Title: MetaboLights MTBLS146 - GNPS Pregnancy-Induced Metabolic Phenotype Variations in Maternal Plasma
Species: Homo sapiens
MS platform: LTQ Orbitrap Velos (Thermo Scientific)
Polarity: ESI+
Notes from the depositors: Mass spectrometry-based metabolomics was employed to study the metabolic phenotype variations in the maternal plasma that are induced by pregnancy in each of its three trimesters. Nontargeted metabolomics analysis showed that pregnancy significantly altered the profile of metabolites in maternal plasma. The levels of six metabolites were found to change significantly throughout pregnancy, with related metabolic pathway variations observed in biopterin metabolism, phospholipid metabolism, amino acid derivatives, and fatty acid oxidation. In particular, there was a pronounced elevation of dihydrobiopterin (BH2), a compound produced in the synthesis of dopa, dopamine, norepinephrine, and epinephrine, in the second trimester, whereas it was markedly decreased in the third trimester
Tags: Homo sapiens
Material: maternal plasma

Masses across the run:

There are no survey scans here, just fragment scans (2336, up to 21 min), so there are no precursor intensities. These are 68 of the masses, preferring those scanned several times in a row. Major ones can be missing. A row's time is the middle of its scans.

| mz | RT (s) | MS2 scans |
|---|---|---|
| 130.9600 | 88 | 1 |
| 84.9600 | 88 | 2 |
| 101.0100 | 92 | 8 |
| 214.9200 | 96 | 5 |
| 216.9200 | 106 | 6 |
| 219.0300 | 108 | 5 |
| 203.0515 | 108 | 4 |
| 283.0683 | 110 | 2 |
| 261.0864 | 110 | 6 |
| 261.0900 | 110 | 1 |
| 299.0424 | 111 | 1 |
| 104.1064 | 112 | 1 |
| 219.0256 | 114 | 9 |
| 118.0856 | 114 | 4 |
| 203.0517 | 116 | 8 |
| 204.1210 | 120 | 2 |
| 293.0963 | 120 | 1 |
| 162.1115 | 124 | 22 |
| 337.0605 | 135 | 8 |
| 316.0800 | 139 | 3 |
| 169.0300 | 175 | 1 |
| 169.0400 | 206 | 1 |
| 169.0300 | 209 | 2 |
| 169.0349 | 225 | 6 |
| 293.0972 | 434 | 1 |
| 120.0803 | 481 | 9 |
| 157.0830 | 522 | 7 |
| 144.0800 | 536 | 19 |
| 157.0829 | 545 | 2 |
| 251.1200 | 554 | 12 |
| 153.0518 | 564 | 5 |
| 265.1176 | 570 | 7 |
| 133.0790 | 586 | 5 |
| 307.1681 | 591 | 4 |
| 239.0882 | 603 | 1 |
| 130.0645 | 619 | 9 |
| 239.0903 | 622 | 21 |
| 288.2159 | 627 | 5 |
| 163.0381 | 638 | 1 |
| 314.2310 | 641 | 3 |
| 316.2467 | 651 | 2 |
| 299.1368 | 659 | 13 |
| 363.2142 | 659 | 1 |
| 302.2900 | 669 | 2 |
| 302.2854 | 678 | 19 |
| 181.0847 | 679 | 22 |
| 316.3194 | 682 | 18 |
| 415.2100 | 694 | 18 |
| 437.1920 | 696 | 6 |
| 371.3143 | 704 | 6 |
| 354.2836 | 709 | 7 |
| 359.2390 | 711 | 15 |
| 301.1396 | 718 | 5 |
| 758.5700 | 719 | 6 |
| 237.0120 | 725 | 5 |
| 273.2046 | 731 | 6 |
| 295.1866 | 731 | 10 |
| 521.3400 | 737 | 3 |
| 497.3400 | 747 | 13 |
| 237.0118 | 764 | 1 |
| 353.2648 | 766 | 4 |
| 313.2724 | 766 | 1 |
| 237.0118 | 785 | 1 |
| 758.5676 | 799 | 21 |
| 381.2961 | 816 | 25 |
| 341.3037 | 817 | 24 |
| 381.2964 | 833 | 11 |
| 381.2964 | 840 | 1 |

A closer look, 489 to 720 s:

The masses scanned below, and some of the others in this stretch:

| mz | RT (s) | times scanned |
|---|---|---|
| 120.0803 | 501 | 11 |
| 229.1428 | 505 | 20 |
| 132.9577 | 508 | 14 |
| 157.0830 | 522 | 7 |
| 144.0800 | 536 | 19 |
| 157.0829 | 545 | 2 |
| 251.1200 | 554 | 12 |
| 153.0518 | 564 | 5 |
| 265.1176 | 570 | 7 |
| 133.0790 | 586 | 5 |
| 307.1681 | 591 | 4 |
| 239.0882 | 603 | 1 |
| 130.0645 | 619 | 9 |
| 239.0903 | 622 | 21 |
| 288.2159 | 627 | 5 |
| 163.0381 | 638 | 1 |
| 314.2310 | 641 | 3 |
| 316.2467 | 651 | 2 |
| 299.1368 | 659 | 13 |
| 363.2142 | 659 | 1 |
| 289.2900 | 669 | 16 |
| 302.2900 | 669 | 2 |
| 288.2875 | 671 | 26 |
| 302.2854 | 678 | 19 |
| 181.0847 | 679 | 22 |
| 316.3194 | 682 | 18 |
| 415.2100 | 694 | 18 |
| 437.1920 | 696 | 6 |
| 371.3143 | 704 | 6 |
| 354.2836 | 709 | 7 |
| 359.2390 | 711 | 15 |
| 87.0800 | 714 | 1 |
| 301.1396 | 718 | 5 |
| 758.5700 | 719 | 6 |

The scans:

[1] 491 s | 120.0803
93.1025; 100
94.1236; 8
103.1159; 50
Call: Ion formula probably C8H10N+. This scan alone may not settle the call. Some main peaks are unassigned, so the spectrum may be mixed.

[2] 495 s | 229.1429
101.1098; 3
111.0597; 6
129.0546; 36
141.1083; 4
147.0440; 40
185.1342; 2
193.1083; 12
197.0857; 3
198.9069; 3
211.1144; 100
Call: Ion formula probably C12H21O4+. This scan alone may not settle the call. Some main peaks are unassigned, so the spectrum may be mixed.

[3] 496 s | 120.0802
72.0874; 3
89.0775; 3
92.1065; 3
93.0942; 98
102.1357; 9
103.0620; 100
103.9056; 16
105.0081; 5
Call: Ion formula probably C8H10N+. This scan alone may not settle the call. Some main peaks are unassigned, so the spectrum may be mixed.

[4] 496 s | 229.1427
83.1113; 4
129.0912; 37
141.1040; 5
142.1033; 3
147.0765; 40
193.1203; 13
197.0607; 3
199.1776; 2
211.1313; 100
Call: Ion formula probably C12H21O4+.
Peaks: 211.1313 = C12H19O3+ (H2O lost) | 129.0912 = C7H13O2+

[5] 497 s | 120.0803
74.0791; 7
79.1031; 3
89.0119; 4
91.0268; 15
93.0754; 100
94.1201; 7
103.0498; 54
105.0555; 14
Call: Ion formula probably C8H10N+. This scan alone may not settle the call. Some main peaks are unassigned, so the spectrum may be mixed.

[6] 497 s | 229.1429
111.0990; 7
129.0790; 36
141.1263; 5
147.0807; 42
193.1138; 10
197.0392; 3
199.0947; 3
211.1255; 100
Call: Ion formula probably C12H21O4+. This scan alone may not settle the call. Some main peaks are unassigned, so the spectrum may be mixed.

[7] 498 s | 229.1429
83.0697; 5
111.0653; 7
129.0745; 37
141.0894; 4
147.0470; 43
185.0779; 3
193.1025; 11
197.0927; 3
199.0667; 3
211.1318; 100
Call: Ion formula probably C12H21O4+. This scan alone may not settle the call.
Peaks: 211.1318 = C12H19O3+ (H2O lost)

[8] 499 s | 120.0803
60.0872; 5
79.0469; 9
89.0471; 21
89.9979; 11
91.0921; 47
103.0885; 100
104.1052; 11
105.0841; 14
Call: Ion formula probably C8H10N+. This scan alone may not settle the call. Some main peaks are unassigned, so the spectrum may be mixed.

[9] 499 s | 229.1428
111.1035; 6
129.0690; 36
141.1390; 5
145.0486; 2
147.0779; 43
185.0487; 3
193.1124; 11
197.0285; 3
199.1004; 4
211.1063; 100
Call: Ion formula probably C12H21O4+. This scan alone may not settle the call. Some main peaks are unassigned, so the spectrum may be mixed.

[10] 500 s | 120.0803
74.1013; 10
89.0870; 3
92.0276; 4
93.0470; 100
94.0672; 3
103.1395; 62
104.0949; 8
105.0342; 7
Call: Ion formula probably C8H10N+. This scan alone may not settle the call. Some main peaks are unassigned, so the spectrum may be mixed.

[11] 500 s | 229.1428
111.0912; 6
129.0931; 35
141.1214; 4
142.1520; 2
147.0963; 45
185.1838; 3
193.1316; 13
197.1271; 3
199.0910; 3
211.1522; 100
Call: Ion formula probably C12H21O4+. This scan alone may not settle the call. Some main peaks are unassigned, so the spectrum may be mixed.

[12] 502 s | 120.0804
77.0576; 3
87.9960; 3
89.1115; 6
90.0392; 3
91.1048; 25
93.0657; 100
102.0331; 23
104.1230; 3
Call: Ion formula probably C8H10N+. This scan alone may not settle the call. Some main peaks are unassigned, so the spectrum may be mixed.

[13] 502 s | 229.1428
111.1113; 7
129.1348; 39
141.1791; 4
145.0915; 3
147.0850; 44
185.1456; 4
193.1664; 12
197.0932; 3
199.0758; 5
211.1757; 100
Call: Ion formula probably C12H21O4+. This scan alone may not settle the call. Some main peaks are unassigned, so the spectrum may be mixed.

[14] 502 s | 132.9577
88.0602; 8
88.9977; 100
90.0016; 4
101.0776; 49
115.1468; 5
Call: Likely inorganic or metal-containing ion. This scan alone may not settle the call.

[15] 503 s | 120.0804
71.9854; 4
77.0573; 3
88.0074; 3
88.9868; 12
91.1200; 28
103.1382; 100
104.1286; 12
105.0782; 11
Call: Ion formula probably C8H10N+. This scan alone may not settle the call. Some main peaks are unassigned, so the spectrum may be mixed.

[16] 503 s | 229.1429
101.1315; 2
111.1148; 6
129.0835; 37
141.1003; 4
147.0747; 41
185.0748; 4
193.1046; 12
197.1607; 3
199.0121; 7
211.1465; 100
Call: Ion formula probably C12H21O4+. This scan alone may not settle the call. Some main peaks are unassigned, so the spectrum may be mixed.

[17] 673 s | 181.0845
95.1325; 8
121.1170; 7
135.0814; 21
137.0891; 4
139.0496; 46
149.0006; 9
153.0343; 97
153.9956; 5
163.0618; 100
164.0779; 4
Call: Ion formula probably C10H13O3+. This scan alone may not settle the call. Some main peaks are unassigned, so the spectrum may be mixed.

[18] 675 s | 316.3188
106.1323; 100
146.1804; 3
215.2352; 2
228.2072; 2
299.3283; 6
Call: Ion formula probably C19H42NO2+. This scan alone may not settle the call. Some main peaks are unassigned, so the spectrum may be mixed.

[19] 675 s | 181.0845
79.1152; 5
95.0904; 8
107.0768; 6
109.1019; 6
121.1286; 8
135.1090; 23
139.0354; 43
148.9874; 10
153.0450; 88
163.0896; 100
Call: Ion formula probably C10H13O3+. This scan alone may not settle the call. Some main peaks are unassigned, so the spectrum may be mixed.

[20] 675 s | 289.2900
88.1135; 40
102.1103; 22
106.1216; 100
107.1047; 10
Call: Ion formula probably C17H38NO2+. The selected precursor is its M+1 isotope peak.

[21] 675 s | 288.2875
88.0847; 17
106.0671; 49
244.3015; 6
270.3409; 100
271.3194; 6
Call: Ion formula probably C17H38NO2+. This scan alone may not settle the call. Some main peaks are unassigned, so the spectrum may be mixed.

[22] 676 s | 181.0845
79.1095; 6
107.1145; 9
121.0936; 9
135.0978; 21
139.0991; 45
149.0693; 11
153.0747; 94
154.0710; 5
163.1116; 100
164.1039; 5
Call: Ion formula probably C10H13O3+. This scan alone may not settle the call. Some main peaks are unassigned, so the spectrum may be mixed.

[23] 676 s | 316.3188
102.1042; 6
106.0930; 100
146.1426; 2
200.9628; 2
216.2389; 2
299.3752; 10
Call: Ion formula probably C19H42NO2+. This scan alone may not settle the call. Some main peaks are unassigned, so the spectrum may be mixed.

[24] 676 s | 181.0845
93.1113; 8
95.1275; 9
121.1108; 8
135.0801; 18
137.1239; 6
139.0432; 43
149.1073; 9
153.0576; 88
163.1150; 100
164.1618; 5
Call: Ion formula probably C10H13O3+. This scan alone may not settle the call. Some main peaks are unassigned, so the spectrum may be mixed.

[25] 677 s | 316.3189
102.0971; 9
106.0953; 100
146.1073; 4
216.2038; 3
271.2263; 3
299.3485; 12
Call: Ion formula probably C19H42NO2+. This scan alone may not settle the call. Some main peaks are unassigned, so the spectrum may be mixed.

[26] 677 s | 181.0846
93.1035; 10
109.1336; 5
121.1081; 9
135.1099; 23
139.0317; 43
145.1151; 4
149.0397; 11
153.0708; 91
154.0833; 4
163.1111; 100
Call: Ion formula probably C10H13O3+. This scan alone may not settle the call. Some main peaks are unassigned, so the spectrum may be mixed.

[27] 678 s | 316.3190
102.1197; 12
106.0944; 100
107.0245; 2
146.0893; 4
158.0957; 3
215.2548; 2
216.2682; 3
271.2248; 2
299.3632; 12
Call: Ion formula probably C19H42NO2+. This scan alone may not settle the call. Some main peaks are unassigned, so the spectrum may be mixed.

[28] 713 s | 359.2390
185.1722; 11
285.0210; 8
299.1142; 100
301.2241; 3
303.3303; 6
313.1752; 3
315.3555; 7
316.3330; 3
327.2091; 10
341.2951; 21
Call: Likely siloxane background ion. This scan alone may not settle the call.

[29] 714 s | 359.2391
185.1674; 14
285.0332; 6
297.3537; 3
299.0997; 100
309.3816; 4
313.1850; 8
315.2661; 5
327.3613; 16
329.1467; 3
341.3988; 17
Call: Likely siloxane background ion. This scan alone may not settle the call.

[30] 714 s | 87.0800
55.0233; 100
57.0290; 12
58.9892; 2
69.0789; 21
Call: Ion formula probably C5H11O+. This scan alone may not settle the call. Some main peaks are unassigned, so the spectrum may be mixed.

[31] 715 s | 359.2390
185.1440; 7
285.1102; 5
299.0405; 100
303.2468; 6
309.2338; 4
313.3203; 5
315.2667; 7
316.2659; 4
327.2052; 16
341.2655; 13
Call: Likely siloxane background ion. This scan alone may not settle the call.

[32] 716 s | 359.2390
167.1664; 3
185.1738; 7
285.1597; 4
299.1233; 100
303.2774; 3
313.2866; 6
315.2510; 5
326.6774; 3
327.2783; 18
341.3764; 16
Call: Likely siloxane background ion. This scan alone may not settle the call.

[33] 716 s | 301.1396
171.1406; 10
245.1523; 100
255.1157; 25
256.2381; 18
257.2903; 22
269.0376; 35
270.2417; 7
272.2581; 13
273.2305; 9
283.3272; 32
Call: Ion formula probably C16H22NaO4+. This ion alone may not settle the call. Some main peaks are unassigned, so the spectrum may be mixed.

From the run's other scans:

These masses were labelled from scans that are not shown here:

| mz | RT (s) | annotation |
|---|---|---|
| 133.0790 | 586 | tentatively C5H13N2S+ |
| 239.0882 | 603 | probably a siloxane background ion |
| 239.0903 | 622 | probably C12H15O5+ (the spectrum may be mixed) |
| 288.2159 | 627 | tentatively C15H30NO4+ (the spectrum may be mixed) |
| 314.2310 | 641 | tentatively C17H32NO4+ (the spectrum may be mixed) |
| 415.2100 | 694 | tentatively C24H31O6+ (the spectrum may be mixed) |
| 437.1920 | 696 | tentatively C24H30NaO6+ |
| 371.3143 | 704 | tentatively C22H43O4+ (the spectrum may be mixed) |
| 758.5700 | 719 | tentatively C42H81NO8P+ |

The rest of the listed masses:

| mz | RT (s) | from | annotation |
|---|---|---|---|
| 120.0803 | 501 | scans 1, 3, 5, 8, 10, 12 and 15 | tentatively C8H10N+ (the spectrum may be mixed) |
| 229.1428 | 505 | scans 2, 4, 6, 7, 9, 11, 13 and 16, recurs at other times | tentatively C12H21O4+ (the spectrum may be mixed) (perhaps background, or a peak's tail) |
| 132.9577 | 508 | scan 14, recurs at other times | probably an inorganic or metal-containing ion (perhaps background, or a peak's tail) |
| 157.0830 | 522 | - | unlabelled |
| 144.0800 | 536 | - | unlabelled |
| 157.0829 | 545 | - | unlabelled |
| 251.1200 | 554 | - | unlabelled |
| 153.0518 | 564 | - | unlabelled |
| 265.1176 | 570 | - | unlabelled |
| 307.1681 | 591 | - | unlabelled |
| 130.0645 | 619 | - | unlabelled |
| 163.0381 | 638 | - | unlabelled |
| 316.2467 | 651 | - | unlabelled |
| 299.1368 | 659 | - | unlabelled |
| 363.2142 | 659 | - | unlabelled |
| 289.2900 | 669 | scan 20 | perhaps an isotope peak of C17H38NO2+ |
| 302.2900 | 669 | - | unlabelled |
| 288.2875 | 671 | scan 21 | tentatively C17H38NO2+ (the spectrum may be mixed) |
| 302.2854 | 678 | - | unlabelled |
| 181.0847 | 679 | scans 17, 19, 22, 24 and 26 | tentatively C10H13O3+ (the spectrum may be mixed) |
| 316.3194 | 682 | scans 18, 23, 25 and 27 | tentatively C19H42NO2+ (the spectrum may be mixed) |
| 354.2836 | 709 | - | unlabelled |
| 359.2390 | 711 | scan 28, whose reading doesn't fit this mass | unlabelled |
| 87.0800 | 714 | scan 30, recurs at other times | tentatively C5H11O+ (the spectrum may be mixed) (perhaps background, or a peak's tail) |
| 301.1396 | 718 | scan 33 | tentatively C16H22NaO4+ (the spectrum may be mixed) |